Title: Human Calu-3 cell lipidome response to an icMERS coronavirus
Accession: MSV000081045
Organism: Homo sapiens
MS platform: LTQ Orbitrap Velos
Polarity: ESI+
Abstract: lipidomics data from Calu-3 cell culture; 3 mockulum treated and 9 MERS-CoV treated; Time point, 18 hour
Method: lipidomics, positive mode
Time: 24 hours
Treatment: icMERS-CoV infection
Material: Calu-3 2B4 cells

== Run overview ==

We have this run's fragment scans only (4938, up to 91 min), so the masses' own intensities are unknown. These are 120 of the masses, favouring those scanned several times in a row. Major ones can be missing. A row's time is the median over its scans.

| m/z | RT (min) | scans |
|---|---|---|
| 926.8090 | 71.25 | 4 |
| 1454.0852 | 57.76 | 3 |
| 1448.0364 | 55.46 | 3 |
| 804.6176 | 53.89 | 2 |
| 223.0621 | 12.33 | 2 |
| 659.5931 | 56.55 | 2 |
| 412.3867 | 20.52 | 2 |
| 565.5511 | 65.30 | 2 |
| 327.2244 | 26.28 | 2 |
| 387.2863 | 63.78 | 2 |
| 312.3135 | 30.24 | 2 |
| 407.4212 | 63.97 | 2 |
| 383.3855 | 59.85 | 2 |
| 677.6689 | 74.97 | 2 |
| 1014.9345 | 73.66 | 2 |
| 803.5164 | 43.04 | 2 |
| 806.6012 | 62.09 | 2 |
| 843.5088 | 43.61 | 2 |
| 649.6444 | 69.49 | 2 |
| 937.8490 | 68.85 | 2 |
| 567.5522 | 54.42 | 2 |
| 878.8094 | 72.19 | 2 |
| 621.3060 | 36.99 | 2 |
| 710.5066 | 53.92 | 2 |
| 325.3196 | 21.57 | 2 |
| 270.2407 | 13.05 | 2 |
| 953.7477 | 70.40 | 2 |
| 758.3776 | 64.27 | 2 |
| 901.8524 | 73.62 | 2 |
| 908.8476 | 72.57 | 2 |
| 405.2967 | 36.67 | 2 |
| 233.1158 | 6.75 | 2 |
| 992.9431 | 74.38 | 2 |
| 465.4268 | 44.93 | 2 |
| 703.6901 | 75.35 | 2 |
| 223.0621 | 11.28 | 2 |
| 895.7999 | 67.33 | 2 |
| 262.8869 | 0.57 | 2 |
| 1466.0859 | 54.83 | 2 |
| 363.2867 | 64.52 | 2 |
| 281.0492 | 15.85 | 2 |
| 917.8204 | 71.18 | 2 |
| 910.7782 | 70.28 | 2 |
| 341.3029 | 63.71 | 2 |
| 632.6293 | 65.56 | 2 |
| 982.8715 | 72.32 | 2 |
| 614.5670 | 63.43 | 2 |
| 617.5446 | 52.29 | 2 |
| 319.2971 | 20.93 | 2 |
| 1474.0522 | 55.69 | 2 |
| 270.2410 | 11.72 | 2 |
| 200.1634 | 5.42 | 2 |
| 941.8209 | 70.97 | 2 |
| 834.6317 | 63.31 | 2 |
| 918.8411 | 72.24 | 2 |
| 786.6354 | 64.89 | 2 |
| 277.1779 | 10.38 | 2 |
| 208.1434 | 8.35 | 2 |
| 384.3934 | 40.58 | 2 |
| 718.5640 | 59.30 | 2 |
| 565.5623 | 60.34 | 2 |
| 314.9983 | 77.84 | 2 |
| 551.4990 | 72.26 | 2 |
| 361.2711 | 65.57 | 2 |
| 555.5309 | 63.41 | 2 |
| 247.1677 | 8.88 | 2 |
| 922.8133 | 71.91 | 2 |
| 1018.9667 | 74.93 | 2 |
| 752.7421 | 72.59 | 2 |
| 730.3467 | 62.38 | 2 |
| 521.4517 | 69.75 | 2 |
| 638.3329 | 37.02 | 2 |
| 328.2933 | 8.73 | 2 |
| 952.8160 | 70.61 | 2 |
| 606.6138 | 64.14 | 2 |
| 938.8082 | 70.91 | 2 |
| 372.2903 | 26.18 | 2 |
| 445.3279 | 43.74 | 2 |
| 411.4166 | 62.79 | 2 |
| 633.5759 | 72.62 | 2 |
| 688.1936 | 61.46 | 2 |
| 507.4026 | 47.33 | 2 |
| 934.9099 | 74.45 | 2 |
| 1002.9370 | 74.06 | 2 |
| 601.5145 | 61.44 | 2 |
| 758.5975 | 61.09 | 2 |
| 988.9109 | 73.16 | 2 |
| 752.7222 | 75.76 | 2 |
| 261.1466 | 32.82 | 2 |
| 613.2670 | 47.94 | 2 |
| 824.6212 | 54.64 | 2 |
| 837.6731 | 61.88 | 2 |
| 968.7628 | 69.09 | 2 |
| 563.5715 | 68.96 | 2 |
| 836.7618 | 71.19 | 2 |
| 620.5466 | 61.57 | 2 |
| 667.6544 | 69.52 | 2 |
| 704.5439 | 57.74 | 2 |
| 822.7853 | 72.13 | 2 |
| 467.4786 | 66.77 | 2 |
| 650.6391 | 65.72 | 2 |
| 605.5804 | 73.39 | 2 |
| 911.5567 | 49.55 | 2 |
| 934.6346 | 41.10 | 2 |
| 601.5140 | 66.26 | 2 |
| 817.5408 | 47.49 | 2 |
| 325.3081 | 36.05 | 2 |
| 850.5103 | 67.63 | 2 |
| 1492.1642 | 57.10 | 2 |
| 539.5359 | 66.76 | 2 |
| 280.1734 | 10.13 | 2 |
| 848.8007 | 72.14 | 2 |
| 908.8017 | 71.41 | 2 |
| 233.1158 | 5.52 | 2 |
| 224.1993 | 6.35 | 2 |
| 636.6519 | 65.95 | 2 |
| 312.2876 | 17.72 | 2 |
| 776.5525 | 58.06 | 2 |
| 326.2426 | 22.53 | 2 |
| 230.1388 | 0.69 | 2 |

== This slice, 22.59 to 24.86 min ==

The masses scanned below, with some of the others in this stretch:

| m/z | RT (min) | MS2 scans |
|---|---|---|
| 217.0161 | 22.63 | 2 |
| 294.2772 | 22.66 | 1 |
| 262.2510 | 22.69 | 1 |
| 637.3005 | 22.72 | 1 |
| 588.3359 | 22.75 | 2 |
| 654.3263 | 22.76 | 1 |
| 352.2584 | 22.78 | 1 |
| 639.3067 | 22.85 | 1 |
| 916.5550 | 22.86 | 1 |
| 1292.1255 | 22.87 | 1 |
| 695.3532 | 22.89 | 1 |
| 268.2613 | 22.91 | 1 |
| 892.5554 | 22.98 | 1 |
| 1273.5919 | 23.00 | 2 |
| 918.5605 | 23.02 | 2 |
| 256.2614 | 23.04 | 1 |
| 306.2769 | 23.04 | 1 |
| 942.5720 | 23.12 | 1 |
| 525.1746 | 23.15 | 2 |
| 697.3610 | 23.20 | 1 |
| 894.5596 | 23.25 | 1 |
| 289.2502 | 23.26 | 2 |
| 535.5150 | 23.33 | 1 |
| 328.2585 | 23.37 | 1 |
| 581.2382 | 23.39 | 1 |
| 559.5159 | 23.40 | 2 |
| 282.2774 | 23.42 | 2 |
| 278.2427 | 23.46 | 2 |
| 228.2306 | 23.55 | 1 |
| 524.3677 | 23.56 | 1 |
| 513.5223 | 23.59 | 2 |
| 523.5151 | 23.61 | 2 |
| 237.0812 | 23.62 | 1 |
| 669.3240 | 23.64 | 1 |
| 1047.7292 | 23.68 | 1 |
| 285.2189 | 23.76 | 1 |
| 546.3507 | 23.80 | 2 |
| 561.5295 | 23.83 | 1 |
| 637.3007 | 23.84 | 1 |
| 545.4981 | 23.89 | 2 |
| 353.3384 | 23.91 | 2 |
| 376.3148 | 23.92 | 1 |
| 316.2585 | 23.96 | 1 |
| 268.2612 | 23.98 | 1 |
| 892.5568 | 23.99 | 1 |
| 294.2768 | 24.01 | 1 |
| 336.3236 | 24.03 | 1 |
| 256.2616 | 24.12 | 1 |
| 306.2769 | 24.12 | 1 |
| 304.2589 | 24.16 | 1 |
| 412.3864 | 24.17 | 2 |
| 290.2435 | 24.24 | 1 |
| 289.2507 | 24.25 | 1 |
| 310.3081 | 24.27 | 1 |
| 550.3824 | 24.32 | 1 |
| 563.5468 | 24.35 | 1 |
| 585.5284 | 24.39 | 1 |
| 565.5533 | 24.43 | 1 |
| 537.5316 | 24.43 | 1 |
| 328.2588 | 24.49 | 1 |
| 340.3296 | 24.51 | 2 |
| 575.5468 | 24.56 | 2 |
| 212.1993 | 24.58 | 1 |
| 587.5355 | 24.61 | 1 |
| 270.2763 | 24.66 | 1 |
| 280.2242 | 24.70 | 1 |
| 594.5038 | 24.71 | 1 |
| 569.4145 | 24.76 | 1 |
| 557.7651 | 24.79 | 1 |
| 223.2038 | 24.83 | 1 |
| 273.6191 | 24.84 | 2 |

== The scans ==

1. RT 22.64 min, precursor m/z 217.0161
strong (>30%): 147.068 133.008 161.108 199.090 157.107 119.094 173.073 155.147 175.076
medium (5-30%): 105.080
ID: Unassigned.

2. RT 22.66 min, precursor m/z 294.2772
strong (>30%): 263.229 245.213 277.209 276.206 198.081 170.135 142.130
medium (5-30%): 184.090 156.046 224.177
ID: Ion formula C19H36NO+; adduct and structure open. A better scan would help confirm this. Much of the strong signal is not assigned to this ion.

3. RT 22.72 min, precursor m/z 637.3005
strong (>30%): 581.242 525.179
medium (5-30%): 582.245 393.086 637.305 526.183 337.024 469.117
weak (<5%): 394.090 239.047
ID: Tentative composition C33H51O8P2+. (p = 0.58).
Structure candidates for C33H50O8P2 [M+H]+, most likely first:
CC(C)(C)c1ccc(OP2(=O)OCC3(CO2)COP(=O)(Oc2ccc(C(C)(C)C)cc2C(C)(C)C)OC3)c(C(C)(C)C)c1 (0.29)
none of these (0.71)
Peaks:
393.086 C15H23O8P2+
469.117 C21H27O8P2+
525.179 C25H35O8P2+
581.242 C29H43O8P2+ (C4H8 lost)
637.305 precursor

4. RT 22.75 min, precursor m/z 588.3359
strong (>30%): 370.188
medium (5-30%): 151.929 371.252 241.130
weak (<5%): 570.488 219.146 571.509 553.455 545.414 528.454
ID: Likely CC(C)(C)c1cc(Cn2c(=O)[nH]c(=O)n(Cc3cc(C(C)(C)C)c(O)c(C(C)(C)C)c3)c2=O)cc(C(C)(C)C)c1O (C33H47N3O5, [M+Na]+). (p = 0.71). Class: Benzene and substituted derivatives. A better scan would help confirm this.
Structure candidates for C33H47N3O5 [M+Na]+, most likely first:
CC(C)(C)c1cc(Cn2c(=O)[nH]c(=O)n(Cc3cc(C(C)(C)C)c(O)c(C(C)(C)C)c3)c2=O)cc(C(C)(C)C)c1O (0.71)
none of these (0.29)
Peaks:
241.130 C13H18N2NaO+
370.188 C22H25N3NaO+
371.252 C19H35N2O5+

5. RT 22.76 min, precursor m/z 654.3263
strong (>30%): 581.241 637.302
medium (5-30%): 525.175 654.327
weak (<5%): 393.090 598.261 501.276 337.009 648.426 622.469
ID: Tentative composition C33H54NO8P2+. (p = 0.58).
Structure candidates for C33H50O8P2 [M+NH4]+, most likely first:
CC(C)(C)c1ccc(OP2(=O)OCC3(CO2)COP(=O)(Oc2ccc(C(C)(C)C)cc2C(C)(C)C)OC3)c(C(C)(C)C)c1 (0.33)
none of these (0.67)
Peaks:
581.241 C29H43O8P2+ (C4H11N lost)
637.302 C33H51O8P2+ (NH3 lost)
654.327 precursor

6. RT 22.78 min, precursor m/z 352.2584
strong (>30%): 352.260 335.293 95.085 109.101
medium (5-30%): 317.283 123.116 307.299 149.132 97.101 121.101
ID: Tentative composition C22H35NNaO+. Another ion of the same compound would help confirm this. (p = 0.84).
Peaks:
95.085 C7H11+
97.101 C7H13+
109.101 C8H13+
121.101 C9H13+
123.116 C9H15+
149.132 C11H17+
352.260 precursor

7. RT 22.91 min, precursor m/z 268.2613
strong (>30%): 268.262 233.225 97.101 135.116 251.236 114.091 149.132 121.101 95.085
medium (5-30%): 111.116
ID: Likely the lipid FA 17:1 amide (C17H33NO, [M+H]+). (p = 0.81).
Peaks:
95.085 C7H11+
97.101 C7H13+
111.116 C8H15+
114.091 C6H12NO+
121.101 C9H13+
135.116 C10H15+
233.225 C17H29+ (H2O + NH3 lost)
251.236 C17H31O+ (NH3 lost)
268.262 precursor

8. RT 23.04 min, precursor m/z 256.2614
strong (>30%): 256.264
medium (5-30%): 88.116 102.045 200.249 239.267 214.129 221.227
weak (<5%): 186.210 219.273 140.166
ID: Tentative composition C16H34NO+. A better scan would help confirm this.

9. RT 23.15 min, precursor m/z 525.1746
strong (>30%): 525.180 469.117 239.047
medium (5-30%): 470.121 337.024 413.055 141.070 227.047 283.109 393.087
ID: Tentative composition C29H25F4N2O3+. A better scan would help confirm this.

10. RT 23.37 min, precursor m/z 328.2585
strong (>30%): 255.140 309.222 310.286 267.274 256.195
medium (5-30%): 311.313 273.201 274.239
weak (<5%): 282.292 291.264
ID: Ion formula C20H35NNaO+; adduct and structure open. Another ion of the same compound would help confirm this. Much of the strong signal is not assigned to this ion.

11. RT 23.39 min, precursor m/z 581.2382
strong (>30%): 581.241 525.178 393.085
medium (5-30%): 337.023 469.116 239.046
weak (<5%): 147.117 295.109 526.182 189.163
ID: Neutral losses: C4H8 to 525.178. Small ions: 147.117 C11H15+. Candidate ion formulas, none certain: C29H43O8P2+ 0.15; C23H42NaO15+ 0.14.

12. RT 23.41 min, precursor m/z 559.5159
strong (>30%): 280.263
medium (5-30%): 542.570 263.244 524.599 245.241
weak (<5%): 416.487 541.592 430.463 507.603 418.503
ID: Tentative composition C36H67N2O2+. A better scan would help confirm this. (p = 0.80).
Peaks:
280.263 C18H34NO+

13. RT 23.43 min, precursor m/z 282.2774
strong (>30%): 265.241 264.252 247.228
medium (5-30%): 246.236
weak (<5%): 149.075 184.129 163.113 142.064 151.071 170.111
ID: Ion formula C18H36NO+; adduct and structure open. A better scan would help confirm this.

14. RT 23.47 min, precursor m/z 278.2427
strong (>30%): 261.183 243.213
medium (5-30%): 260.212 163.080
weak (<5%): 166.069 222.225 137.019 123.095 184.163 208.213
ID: Tentative composition C16H33NNaO+. Another ion of the same compound would help confirm this. Much of the strong signal is not assigned to this ion.

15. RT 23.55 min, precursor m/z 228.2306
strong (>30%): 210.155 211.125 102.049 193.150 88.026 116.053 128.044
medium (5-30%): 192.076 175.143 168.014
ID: Tentative composition C14H30NO+. Much of the strong signal is not assigned to this ion.

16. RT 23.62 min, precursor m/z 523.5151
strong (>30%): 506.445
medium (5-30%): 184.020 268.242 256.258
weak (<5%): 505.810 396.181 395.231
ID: Ion formula C33H67N2O2+; adduct and structure open. A better scan would help confirm this. Much of the strong signal is not assigned to this ion.

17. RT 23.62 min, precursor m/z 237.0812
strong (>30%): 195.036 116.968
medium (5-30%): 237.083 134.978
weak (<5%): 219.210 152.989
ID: Likely inorganic or metal-containing ion. (p = 0.93)

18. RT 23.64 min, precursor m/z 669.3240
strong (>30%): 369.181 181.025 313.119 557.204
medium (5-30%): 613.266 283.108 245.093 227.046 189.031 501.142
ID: Neutral losses: C4H8 to 613.266. Candidate ion formulas, none certain: C41H46N2NaO5+ 0.22.

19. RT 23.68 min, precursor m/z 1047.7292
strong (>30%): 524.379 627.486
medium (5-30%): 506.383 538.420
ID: Ion formula C52H109N2O14P2+; adduct and structure open. A better scan would help confirm this. Much of the strong signal is not assigned to this ion.

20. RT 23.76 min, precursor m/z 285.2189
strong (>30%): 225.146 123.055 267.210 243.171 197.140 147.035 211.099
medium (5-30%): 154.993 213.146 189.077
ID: Ion formula C20H29O+; adduct and structure open. A better scan would help confirm this. Much of the strong signal is not assigned to this ion.

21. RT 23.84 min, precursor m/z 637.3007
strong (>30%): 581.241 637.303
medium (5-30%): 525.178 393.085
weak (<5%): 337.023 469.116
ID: Neutral losses: C4H8 to 581.241. Candidate ion formulas, none certain: C29H49O15+ 0.81. The first would be C29H48O15 as [M+H]+. If C29H49O15+: assigned ions: 581.241 C25H41O15+, 525.178 C21H33O15+, 393.085 C11H21O15+.

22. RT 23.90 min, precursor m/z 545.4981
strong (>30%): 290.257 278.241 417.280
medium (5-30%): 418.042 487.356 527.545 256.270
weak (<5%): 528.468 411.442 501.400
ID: Tentative composition C33H66N2NaO2+. Another ion of the same compound would help confirm this. Much of the strong signal is not assigned to this ion.

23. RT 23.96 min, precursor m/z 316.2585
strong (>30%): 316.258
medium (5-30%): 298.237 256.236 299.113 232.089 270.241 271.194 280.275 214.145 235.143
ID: Ion formula C19H35NNaO+; adduct and structure open. Another ion of the same compound would help confirm this.

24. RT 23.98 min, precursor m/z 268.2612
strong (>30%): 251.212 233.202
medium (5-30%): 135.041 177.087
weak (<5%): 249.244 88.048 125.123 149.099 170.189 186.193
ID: Tentative composition C17H34NO+. A better scan would help confirm this. Much of the strong signal is not assigned to this ion.

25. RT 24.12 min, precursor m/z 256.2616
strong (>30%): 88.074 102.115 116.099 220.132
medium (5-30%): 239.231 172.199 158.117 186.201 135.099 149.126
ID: Tentative composition C16H34NO+. Much of the strong signal is not assigned to this ion.

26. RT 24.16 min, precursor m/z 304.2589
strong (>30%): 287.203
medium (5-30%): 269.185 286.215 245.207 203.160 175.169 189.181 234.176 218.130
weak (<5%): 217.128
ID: Tentative composition C18H35NNaO+. Another ion of the same compound would help confirm this. Much of the strong signal is not assigned to this ion.

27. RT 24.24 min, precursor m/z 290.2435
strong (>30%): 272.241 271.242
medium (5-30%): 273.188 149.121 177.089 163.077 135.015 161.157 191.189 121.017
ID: Tentative composition C17H33NNaO+. Another ion of the same compound would help confirm this. Much of the strong signal is not assigned to this ion.

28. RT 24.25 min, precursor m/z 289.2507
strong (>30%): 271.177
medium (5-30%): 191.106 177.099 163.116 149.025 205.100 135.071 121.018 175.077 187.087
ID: Ion formula C20H33O+; adduct and structure open. A better scan would help confirm this. Much of the strong signal is not assigned to this ion.

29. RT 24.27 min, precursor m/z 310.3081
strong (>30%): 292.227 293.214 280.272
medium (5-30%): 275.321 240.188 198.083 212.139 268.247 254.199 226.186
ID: Tentative composition C20H40NO+. Much of the strong signal is not assigned to this ion.

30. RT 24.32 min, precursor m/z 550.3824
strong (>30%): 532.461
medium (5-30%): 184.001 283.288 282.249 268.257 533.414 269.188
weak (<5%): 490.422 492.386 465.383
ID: Tentative composition C28H57NO7P+. Much of the strong signal is not assigned to this ion.

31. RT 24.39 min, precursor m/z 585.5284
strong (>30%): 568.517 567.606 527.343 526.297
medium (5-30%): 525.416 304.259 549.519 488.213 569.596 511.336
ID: Ion formula C36H70N2NaO2+; adduct and structure open. Another ion of the same compound would help confirm this. Much of the strong signal is not assigned to this ion.

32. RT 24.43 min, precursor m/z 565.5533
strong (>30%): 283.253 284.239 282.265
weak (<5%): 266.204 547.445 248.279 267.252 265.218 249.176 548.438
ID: Tentative composition C36H71N2O2+. The selected precursor is its M+2 isotope peak.

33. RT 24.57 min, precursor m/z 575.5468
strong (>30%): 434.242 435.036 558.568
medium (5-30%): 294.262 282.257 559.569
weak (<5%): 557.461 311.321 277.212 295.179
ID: Ion formula C37H71N2O2+; adduct and structure open. A better scan would help confirm this. Much of the strong signal is not assigned to this ion.

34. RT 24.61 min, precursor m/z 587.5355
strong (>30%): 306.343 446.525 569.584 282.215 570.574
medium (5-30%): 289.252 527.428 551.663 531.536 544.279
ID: Tentative composition C39H71O3+. Another ion of the same compound would help confirm this.

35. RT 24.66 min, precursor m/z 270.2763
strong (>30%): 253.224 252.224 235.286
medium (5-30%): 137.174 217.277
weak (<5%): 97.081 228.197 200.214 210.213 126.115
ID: Tentative composition C17H36NO+. A better scan would help confirm this. Much of the strong signal is not assigned to this ion.

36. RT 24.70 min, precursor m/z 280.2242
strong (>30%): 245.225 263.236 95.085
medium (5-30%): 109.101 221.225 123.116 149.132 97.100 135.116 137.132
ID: Small ions: 97.100 C7H13+.

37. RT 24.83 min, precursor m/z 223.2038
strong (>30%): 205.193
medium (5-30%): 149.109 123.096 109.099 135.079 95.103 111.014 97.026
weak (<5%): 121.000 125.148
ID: Tentative composition C15H27O+.

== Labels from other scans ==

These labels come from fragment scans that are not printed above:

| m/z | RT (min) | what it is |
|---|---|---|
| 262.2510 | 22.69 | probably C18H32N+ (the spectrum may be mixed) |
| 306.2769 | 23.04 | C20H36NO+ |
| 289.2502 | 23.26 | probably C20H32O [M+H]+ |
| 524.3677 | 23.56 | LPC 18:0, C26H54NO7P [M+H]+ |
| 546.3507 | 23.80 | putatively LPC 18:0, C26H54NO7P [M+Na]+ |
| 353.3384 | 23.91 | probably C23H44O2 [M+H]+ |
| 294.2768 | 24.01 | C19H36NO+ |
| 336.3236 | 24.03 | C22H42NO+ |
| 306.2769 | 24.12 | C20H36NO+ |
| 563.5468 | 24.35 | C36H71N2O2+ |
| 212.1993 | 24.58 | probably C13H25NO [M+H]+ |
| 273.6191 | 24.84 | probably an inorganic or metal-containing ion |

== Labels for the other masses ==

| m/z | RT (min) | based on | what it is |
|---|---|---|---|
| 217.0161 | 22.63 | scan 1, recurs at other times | unknown (perhaps background, or a peak's tail) |
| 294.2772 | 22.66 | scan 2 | probably C19H36NO+ (the spectrum may be mixed) |
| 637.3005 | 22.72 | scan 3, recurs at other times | tentatively C33H51O8P2+ (perhaps background, or a peak's tail) |
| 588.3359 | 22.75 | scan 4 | likely CC(C)(C)c1cc(Cn2c(=O)[nH]c(=O)n(Cc3cc(C(C)(C)C)c(O)c(C(C)(C)C)c3)c2=O)cc(C(C)(C)C)c1O, C33H47N3O5 [M+Na]+, usually a lab contaminant |
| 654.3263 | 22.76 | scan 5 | tentatively C33H54NO8P2+ |
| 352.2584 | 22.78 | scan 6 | tentatively C22H35NNaO+ |
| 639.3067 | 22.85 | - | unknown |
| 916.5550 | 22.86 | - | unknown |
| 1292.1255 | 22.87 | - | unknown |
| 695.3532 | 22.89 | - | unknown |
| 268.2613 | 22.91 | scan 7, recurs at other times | likely FA 17:1 amide, C17H33NO [M+H]+, usually a lab contaminant (perhaps background, or a peak's tail) |
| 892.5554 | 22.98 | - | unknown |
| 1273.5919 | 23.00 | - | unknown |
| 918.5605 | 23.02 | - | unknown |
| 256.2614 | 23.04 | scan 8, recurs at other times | tentatively C16H34NO+ (perhaps background, or a peak's tail) |
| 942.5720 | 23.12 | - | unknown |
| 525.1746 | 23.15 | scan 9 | tentatively C29H25F4N2O3+ |
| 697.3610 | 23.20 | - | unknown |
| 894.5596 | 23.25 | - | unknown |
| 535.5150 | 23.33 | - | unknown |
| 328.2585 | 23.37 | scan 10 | probably C20H35NNaO+ (the spectrum may be mixed) |
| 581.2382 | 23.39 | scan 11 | unknown |
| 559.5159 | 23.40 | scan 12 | tentatively C36H67N2O2+ |
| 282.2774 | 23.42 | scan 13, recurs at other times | probably C18H36NO+ (perhaps background, or a peak's tail) |
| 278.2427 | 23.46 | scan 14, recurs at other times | tentatively C16H33NNaO+ (the spectrum may be mixed) (perhaps background, or a peak's tail) |
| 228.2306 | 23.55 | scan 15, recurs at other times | tentatively C14H30NO+ (the spectrum may be mixed) (perhaps background, or a peak's tail) |
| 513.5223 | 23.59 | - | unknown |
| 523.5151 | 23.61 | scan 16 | probably C33H67N2O2+ (the spectrum may be mixed) |
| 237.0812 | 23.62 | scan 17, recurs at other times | probably an inorganic or metal-containing ion (perhaps background, or a peak's tail) |
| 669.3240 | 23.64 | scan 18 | unknown |
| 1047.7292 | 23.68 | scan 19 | probably C52H109N2O14P2+ (the spectrum may be mixed) |
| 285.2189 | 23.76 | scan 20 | probably C20H29O+ (the spectrum may be mixed) |
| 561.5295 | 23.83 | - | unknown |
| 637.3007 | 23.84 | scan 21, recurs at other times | unknown (perhaps background, or a peak's tail) |
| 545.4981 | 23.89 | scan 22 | tentatively C33H66N2NaO2+ (the spectrum may be mixed) |
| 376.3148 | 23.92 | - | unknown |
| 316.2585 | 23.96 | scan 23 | probably C19H35NNaO+ |
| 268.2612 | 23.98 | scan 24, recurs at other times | tentatively C17H34NO+ (the spectrum may be mixed) (perhaps background, or a peak's tail) |
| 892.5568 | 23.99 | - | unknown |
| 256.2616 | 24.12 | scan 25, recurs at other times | tentatively C16H34NO+ (the spectrum may be mixed) (perhaps background, or a peak's tail) |
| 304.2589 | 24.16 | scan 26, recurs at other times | tentatively C18H35NNaO+ (the spectrum may be mixed) (perhaps background, or a peak's tail) |
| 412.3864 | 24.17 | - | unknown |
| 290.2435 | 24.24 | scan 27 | tentatively C17H33NNaO+ (the spectrum may be mixed) |
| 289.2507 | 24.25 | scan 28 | probably C20H33O+ (the spectrum may be mixed) |
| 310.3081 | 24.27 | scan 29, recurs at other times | tentatively C20H40NO+ (the spectrum may be mixed) (perhaps background, or a peak's tail) |
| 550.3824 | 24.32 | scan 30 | tentatively C28H57NO7P+ (the spectrum may be mixed) |
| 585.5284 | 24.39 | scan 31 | probably C36H70N2NaO2+ (the spectrum may be mixed) |
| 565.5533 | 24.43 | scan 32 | perhaps an isotope peak of C36H71N2O2+ |
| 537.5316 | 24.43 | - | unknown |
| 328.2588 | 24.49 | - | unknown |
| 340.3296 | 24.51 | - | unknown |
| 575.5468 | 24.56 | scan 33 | probably C37H71N2O2+ (the spectrum may be mixed) |
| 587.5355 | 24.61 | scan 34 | tentatively C39H71O3+ |
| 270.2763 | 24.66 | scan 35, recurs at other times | tentatively C17H36NO+ (the spectrum may be mixed) (perhaps background, or a peak's tail) |
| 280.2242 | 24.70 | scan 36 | unknown |
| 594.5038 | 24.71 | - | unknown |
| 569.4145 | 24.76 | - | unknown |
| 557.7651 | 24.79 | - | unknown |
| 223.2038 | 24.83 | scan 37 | tentatively C15H27O+ |